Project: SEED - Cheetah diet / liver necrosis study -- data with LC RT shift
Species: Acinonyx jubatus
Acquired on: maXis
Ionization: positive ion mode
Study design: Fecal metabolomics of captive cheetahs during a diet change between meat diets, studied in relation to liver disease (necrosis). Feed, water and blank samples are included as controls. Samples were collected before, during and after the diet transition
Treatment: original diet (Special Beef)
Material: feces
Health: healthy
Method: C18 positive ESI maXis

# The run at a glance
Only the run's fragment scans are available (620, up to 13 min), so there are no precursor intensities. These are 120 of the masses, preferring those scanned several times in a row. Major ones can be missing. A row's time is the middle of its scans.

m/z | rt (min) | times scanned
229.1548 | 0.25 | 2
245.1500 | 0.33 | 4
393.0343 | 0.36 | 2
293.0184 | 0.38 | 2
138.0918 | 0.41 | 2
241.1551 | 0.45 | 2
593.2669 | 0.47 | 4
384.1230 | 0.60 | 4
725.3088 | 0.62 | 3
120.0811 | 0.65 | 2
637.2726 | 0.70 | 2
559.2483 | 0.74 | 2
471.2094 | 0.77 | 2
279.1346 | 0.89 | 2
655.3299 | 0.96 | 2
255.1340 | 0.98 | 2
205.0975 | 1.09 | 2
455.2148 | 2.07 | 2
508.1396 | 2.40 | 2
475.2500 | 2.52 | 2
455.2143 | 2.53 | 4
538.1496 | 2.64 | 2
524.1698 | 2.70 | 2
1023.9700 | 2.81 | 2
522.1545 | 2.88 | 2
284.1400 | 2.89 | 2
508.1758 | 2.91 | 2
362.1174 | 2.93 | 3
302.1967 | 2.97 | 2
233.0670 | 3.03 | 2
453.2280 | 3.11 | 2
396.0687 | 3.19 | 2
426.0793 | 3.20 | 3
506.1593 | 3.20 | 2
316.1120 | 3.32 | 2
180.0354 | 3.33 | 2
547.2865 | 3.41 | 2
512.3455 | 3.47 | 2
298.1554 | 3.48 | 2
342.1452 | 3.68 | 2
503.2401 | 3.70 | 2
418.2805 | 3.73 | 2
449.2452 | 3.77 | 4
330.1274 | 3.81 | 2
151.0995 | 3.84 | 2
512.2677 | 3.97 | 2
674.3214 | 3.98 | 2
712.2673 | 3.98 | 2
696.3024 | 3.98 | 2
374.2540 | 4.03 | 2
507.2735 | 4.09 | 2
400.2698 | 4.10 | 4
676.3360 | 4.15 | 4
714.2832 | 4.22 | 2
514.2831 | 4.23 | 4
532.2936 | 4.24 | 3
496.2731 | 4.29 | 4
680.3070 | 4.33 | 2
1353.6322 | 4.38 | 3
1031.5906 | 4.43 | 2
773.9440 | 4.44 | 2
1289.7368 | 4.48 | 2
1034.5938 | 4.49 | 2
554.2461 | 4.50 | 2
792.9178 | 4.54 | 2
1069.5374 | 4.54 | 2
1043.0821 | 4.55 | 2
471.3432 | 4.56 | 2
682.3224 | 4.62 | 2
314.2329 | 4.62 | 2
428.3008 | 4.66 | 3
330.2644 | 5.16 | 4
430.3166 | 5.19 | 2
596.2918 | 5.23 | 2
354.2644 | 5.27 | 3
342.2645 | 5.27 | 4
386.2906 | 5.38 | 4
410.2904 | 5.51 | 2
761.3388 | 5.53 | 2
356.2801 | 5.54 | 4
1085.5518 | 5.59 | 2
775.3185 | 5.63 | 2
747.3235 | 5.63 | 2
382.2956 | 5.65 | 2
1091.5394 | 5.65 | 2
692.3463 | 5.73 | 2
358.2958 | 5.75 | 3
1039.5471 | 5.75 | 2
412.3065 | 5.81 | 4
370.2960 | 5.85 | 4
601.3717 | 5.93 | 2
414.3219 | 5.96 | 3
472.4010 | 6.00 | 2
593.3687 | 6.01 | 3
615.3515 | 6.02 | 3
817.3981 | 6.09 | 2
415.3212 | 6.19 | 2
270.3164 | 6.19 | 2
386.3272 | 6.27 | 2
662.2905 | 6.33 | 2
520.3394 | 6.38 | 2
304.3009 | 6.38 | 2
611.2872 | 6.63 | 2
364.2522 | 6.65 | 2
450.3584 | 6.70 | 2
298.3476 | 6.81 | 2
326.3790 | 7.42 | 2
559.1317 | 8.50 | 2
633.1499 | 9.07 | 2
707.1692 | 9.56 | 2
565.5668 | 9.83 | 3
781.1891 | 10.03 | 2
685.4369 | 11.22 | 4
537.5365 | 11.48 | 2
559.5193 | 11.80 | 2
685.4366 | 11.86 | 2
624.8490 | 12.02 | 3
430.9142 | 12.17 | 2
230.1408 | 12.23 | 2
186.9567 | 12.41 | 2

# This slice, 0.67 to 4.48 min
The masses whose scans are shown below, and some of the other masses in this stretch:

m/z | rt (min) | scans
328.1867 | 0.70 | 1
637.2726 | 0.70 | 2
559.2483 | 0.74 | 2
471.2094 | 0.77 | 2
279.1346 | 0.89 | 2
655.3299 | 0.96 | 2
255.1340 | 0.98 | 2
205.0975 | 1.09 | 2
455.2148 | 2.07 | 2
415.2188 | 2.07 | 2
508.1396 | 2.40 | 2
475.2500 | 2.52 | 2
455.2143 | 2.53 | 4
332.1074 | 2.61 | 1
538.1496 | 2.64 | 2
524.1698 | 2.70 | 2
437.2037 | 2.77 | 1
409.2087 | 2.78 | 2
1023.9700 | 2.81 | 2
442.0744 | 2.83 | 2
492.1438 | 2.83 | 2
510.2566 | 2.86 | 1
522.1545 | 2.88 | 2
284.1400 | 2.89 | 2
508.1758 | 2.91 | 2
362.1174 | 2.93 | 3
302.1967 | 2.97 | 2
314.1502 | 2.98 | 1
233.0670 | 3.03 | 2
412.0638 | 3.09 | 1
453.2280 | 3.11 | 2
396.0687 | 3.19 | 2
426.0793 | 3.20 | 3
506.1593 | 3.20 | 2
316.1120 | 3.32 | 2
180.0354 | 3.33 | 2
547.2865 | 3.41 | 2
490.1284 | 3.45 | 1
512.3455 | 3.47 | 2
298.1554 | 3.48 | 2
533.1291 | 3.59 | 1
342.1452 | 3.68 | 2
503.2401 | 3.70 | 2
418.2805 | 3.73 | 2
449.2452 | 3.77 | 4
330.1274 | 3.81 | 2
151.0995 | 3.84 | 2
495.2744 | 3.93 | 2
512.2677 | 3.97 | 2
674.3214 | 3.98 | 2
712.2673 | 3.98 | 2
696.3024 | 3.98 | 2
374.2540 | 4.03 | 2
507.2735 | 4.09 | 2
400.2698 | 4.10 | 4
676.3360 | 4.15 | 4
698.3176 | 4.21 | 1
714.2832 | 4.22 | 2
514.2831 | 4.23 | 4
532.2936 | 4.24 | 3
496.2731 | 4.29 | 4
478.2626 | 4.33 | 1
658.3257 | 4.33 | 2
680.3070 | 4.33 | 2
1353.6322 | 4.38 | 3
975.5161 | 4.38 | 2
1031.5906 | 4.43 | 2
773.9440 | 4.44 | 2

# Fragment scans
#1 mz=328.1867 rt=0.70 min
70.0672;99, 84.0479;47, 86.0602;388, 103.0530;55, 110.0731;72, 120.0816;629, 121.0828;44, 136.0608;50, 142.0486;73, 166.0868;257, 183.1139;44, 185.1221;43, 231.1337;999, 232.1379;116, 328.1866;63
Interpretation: Tentative composition C15H26N3O5+.

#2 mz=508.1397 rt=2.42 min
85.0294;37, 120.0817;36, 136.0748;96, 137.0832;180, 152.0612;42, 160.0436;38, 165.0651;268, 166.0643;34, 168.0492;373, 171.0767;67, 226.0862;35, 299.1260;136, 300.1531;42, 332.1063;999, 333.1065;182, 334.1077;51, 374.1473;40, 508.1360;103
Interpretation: Neutral losses: C6H8O6 to 332.1063. Low-mass fragments fit 171.0767 C7H11N2O3+.

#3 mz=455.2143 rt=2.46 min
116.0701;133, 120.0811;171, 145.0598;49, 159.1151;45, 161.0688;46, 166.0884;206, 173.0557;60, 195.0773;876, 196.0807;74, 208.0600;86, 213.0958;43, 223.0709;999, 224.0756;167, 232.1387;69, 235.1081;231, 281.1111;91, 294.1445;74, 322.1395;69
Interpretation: Low-mass fragments fit 173.0557 C6H9N2O4+, 120.0811 C8H10N+, 116.0701 C5H10NO2+. Often a marker: 120.0811 (phenylalanine immonium); isomers are possible.

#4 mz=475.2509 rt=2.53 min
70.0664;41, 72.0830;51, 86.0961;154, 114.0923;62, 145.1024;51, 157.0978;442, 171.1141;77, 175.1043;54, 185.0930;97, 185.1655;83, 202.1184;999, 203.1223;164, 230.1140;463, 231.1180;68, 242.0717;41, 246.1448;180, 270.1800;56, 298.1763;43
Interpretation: Tentative composition C19H35N6O8+.

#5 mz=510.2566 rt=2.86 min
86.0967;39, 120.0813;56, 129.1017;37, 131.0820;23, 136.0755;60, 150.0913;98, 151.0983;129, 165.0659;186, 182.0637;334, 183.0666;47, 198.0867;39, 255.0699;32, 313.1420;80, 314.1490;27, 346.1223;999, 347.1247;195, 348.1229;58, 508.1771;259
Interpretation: Ion C23H36N5O8+, likely [M+H]+ of C23H35N5O8; structure open. Class: Polypeptides. A better scan would help confirm this.

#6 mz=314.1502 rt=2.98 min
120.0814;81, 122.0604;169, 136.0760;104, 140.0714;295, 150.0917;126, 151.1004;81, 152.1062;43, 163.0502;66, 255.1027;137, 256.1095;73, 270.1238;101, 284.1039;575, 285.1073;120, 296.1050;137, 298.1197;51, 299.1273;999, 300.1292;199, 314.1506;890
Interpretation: Tentative formulas, best first: C17H20N3O3+ 0.64. The first would be C17H19N3O3 as [M+H]+. Low-mass fragments fit 150.0917 C9H12NO+, 140.0714 C7H10NO2+, 122.0604 C7H8NO+, 120.0814 C8H10N+.

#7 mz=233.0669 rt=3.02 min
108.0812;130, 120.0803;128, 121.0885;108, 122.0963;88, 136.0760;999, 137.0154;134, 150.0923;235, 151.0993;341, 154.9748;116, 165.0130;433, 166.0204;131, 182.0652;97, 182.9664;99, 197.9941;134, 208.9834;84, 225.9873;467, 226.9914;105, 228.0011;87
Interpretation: Low-mass fragments fit 122.0963 C8H12N+, 120.0803 C8H10N+.

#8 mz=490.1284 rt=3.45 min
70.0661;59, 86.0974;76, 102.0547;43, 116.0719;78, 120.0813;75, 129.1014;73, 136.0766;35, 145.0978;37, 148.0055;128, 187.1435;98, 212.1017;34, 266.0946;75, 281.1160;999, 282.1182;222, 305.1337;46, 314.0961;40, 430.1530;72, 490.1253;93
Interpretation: Low-mass fragments fit 120.0813 C8H10N+, 86.0974 C5H12N+, 70.0661 C4H8N+.

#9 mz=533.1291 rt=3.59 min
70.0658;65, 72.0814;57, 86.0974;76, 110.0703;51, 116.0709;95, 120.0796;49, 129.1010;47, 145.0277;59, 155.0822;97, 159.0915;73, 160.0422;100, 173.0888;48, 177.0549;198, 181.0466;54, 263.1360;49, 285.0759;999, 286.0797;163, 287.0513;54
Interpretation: Ion formula C25H25O13+; adduct and structure open.

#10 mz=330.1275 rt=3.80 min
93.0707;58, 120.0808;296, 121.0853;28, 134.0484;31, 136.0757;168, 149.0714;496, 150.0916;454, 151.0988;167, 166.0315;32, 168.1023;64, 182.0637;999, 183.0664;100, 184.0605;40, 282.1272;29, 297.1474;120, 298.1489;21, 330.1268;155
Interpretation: Putatively Ufiprazole (C17H19N3O2S, [M+H]+): COc1ccc2[nH]c(SCc3ncc(C)c(OC)c3C)nc2c1

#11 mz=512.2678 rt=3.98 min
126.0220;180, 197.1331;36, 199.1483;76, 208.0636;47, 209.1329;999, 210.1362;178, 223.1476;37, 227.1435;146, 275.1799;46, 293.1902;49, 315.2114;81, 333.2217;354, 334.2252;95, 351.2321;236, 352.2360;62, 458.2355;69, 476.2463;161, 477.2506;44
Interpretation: Ion C26H42NO7S+, likely [M+H]+ of C26H41NO7S; structure open. Class: Steroids and steroid derivatives.
Ranked candidates for C26H41NO7S [M+H]+: CC(CCC(=O)NCCS(=O)(=O)O)C1CCC2C3C(O)CC4=CC(=O)CCC4(C)C3CC(O)C12C (in silico), p=11%; none of these, p=89%

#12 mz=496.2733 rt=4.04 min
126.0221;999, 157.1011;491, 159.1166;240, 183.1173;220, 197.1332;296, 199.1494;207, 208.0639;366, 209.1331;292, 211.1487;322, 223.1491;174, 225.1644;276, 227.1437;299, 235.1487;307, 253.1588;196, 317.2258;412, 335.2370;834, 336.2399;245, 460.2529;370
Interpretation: Ion formula C26H42NO6S+; adduct and structure open. Class: Steroids and steroid derivatives.

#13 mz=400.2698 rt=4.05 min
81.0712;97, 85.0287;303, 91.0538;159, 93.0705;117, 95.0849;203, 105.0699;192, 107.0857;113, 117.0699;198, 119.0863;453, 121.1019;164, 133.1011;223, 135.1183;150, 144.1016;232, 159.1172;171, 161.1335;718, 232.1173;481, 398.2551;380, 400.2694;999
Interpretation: Lipid: CAR 14:2;O2 (C21H37NO6, [M+H]+).

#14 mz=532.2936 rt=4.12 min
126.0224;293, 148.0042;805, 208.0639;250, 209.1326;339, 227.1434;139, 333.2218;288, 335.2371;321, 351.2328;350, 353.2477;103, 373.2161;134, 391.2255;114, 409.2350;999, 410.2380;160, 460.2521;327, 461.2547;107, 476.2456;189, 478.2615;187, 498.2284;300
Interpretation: Ion C26H46NO8S+, likely [M+H]+ of C26H45NO8S; structure open. Class: Steroids and steroid derivatives.
Ranked candidates for C26H45NO8S [M+H]+: CC(CCC(=O)NCCS(=O)(=O)O)C1CCC2C3C(O)CC4C(O)C(O)CCC4(C)C3CC(O)C12C, p=9%; CC(CCC(=O)NCCS(=O)(=O)O)C1CCC2(O)C3C(O)CC4CC(O)CC(O)C4(C)C3CCC12C, p=6%; CC(CCC(=O)NCCS(=O)(=O)O)C1CCC2C3C(O)C(O)C4CC(O)CCC4(C)C3CC(O)C12C (in silico), p=4%; none of these, p=81%

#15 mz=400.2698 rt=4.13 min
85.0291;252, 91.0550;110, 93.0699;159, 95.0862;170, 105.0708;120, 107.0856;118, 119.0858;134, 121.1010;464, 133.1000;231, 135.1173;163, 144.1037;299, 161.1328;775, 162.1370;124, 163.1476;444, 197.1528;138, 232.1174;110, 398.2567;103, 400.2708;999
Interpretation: Ion C21H38NO6+, likely [M+H]+ of C21H37NO6; structure open.

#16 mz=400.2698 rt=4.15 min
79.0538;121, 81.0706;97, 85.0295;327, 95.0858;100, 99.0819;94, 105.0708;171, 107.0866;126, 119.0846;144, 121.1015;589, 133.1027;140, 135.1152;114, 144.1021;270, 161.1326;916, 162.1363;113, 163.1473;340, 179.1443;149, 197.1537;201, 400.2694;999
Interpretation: Ion C21H38NO6+, likely [M+H]+ of C21H37NO6; structure open.

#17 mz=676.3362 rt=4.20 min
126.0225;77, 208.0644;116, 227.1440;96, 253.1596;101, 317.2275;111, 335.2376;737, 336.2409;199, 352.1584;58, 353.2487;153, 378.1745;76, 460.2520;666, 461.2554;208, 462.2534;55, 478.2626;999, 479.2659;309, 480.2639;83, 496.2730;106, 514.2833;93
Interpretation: Ion C32H54NO12S+, likely [M+H]+ of C32H53NO12S; structure open. Class: Steroids and steroid derivatives.

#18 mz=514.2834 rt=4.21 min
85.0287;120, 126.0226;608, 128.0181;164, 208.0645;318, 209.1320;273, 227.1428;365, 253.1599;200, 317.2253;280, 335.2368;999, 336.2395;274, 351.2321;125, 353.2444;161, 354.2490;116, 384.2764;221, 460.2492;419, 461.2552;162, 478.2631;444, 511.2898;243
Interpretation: Elutes with scan 14, and together they fit one molecule, C26H45NO8S, as [M+H]+ there and [M+H-H2O]+ here. So this ion is probably C26H44NO7S+.

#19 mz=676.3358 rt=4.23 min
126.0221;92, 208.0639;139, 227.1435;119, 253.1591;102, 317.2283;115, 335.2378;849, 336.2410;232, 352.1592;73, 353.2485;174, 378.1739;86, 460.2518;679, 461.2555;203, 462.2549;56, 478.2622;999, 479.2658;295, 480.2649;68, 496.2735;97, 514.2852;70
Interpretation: Ion C32H54NO12S+, likely [M+H]+ of C32H53NO12S; structure open. Class: Steroids and steroid derivatives.

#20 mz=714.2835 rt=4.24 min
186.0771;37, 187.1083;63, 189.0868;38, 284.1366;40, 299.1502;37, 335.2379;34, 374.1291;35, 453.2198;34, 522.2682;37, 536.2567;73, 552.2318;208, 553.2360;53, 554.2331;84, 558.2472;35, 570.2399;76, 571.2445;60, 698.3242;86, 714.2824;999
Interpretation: Neutral losses: C6H10O5 to 552.2318.

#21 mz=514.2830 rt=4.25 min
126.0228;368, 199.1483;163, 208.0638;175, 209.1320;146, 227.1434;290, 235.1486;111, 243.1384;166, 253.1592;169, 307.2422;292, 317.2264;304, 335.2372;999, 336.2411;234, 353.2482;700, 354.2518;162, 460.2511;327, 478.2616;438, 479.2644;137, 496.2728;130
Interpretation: Appears at about the same time as scan 14, and together they fit one molecule, C26H45NO8S, as [M+H]+ there and [M+H-H2O]+ here. The ion is then C26H44NO7S+.

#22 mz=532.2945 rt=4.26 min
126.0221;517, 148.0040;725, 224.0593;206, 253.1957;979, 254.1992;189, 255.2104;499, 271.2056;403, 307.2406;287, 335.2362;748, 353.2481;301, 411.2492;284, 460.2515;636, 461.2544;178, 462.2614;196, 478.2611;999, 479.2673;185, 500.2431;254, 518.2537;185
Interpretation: Ion formula C26H46NO8S+; adduct and structure open.

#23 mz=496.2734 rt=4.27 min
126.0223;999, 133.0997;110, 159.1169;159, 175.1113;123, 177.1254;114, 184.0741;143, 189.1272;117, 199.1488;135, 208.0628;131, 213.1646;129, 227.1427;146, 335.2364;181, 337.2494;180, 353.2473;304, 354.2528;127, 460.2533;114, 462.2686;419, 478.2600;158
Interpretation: Elutes with scan 14, and the two masses fit one molecule, C26H45NO8S, as [M+H]+ there and [M+H-2H2O]+ here. That would make the ion C26H42NO6S+.

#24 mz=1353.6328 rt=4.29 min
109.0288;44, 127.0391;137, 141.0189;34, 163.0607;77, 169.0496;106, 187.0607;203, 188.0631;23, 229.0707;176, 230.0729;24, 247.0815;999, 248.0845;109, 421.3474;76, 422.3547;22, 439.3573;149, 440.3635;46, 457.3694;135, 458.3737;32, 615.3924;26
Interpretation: Tentative composition C63H101O31+.

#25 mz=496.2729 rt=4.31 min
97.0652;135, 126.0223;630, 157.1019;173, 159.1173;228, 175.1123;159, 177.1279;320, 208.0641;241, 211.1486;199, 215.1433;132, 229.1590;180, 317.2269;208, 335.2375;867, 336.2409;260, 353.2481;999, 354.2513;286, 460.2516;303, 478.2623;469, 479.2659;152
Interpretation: Elutes with scan 14, and the two masses fit one molecule, C26H45NO8S, as [M+H]+ there and [M+H-2H2O]+ here. That would make the ion C26H42NO6S+.

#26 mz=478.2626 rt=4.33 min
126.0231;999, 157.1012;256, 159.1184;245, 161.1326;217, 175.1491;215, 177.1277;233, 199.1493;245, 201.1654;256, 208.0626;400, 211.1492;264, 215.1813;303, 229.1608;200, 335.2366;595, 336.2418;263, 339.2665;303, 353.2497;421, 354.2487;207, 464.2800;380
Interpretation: Tentative composition C26H40NO5S+. Class: Steroids and steroid derivatives.

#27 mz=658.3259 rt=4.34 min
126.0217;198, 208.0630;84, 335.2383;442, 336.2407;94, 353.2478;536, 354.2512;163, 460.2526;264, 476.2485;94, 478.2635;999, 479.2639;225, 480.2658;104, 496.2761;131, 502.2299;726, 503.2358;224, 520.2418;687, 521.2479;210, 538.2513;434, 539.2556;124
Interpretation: Ion C32H52NO11S+, likely [M+H]+ of C32H51NO11S; structure open.
Ranked candidates for C32H51NO11S [M+H]+: CC(CCC(=O)NCCS(=O)(=O)O)C1CCC2C3C(OC4OC(CO)C(O)C(O)C4O)CC4=CC(=O)CCC4(C)C3CCC12C (in silico), p=11%; CC(CCC(=O)NCCS(=O)(=O)O)C1CCC2C3CCC4=CC(=O)CCC4(C)C3CC(OC3OC(CO)C(O)C(O)C3O)C12C (in silico), p=5%; none of these, p=84%

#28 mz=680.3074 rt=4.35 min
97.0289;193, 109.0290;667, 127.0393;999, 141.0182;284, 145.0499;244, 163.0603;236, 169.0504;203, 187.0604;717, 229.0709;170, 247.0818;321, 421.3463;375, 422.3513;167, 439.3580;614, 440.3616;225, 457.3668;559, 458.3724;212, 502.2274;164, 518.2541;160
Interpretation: Appears at about the same time as scan 27, and together they fit one molecule, C32H51NO11S, as [M+H]+ there and [M+Na]+ here. So this ion is probably C32H51NNaO11S+.

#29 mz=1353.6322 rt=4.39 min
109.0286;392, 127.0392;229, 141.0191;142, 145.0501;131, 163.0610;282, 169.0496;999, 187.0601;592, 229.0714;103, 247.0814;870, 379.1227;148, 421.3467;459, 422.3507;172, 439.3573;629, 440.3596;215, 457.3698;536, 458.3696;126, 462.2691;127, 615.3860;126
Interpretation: Ion C63H101O31+, likely [M+H]+ of C63H100O31; structure open. Class: Organooxygen compounds.
Ranked candidates for C63H100O31 [M+H]+: CC(=O)OCC1OC(OC2C(O)COC(OC3C(O)C(C)(C)CC4C5=CCC6C7(C)CCC(OC8OC(C(=O)O)C(O)C(O)C8OC8OC(CO)C(O)C(O)C8OC8OC(CO)C(O)C(O)C8O)C(C)(CO)C7CCC6(C)C5(C)CCC43C)C2O)C(O)C(O)C1OC(C)=O (in silico), p=7%; CC(=O)OCC1OC(OC2C(O)COC(OC3C(O)C(C)(C)CC4C5=CCC6C7(C)CCC(OC8OC(C(=O)O)C(O)C(O)C8OC8OC(CO)C(O)C(O)C8OC8OC(CO)C(O)C(O)C8O)C(C)(CO)C7CCC6(C)C5(C)CCC43C)C2O)C(O)C(OC(C)=O)C1O (in silico), p=5%; none of these, p=88%

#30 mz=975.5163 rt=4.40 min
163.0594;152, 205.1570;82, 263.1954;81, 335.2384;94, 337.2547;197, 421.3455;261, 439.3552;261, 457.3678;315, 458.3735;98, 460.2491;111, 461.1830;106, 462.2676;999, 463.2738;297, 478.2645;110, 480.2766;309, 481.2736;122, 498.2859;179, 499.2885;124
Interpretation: Tentative composition C48H79O20+.

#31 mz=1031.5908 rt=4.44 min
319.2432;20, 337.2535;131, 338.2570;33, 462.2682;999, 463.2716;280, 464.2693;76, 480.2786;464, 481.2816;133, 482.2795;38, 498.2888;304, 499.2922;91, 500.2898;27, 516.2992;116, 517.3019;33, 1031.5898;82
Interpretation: Ion formula C52H91N2O14S2+; adduct and structure open. Class: Steroids and steroid derivatives.

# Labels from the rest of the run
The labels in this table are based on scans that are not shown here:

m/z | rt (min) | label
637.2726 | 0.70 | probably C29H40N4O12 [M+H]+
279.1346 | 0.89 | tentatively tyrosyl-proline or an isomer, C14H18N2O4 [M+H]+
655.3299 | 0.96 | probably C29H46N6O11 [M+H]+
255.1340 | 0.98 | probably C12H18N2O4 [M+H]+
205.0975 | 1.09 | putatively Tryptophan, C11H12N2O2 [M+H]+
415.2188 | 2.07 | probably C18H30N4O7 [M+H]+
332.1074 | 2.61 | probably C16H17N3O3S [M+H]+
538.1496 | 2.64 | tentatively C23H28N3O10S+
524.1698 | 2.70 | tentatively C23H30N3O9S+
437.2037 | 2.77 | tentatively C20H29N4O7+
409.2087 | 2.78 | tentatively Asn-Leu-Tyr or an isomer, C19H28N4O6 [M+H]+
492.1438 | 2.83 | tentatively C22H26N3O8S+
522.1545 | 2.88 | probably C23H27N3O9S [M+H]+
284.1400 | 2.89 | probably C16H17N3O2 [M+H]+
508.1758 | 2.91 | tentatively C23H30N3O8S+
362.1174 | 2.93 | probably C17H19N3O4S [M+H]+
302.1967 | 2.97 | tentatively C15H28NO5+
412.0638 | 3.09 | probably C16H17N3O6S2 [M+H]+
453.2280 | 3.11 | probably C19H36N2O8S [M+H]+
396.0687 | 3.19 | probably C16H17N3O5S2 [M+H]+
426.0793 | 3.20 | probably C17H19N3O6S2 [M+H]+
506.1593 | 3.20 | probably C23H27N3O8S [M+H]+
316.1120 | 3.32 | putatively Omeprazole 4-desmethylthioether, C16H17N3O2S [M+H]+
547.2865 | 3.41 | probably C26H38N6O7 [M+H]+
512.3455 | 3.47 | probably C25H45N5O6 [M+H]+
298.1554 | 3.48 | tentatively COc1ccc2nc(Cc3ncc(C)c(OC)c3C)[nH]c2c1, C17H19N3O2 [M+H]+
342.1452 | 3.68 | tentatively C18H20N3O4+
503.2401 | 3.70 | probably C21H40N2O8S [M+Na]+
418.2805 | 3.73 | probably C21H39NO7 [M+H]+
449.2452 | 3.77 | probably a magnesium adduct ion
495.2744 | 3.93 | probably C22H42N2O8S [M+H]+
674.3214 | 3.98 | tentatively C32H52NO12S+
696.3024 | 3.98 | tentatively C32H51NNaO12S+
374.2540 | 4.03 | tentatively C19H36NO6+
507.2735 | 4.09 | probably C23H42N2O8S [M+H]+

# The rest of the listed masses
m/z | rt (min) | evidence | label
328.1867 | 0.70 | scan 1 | tentatively C15H26N3O5+
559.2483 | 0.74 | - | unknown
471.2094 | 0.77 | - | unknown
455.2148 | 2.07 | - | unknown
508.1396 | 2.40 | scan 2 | unknown
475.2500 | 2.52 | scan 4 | tentatively C19H35N6O8+
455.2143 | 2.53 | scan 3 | unknown
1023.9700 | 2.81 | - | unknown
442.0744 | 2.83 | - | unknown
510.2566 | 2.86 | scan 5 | probably C23H35N5O8 [M+H]+
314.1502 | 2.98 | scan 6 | unknown
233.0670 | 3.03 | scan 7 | unknown
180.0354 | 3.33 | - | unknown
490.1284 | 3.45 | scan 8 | unknown
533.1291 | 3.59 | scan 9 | C25H25O13+
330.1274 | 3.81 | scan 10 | putatively Ufiprazole, C17H19N3O2S [M+H]+
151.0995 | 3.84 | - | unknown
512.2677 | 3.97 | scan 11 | probably C26H41NO7S [M+H]+
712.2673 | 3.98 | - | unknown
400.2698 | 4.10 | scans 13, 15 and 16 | CAR 14:2;O2, C21H37NO6 [M+H]+
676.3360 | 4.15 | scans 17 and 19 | probably C32H53NO12S [M+H]+
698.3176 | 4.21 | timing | probably [M+Na]+ of the molecule that gives 676.3360 (C32H53NO12S)
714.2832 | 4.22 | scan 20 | unknown
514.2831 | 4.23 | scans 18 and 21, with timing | probably [M+H-H2O]+ of the molecule that gives 532.2936 (C26H45NO8S)
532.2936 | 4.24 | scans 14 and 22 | probably C26H45NO8S [M+H]+
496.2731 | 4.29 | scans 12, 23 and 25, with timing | probably [M+H-2H2O]+ of the molecule that gives 532.2936 (C26H45NO8S)
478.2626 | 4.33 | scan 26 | tentatively C26H40NO5S+
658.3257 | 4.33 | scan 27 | probably C32H51NO11S [M+H]+
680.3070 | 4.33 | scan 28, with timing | probably [M+Na]+ of the molecule that gives 658.3257 (C32H51NO11S)
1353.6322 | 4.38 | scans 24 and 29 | probably C63H100O31 [M+H]+
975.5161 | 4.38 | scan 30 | tentatively C48H79O20+
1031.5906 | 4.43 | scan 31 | C52H91N2O14S2+
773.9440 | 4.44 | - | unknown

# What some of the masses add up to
- At 4.15 min, 2 masses probably come from one molecule, C32H53NO12S: 676.3360 [M+H]+ and 698.3176 [M+Na]+.
- At 4.24 min, 3 masses probably come from one molecule, C26H45NO8S: 532.2936 [M+H]+, 514.2831 [M+H-H2O]+ and 496.2731 [M+H-2H2O]+.
- At 4.33 min, 2 masses probably come from one molecule, C32H51NO11S: 658.3257 [M+H]+ and 680.3070 [M+Na]+.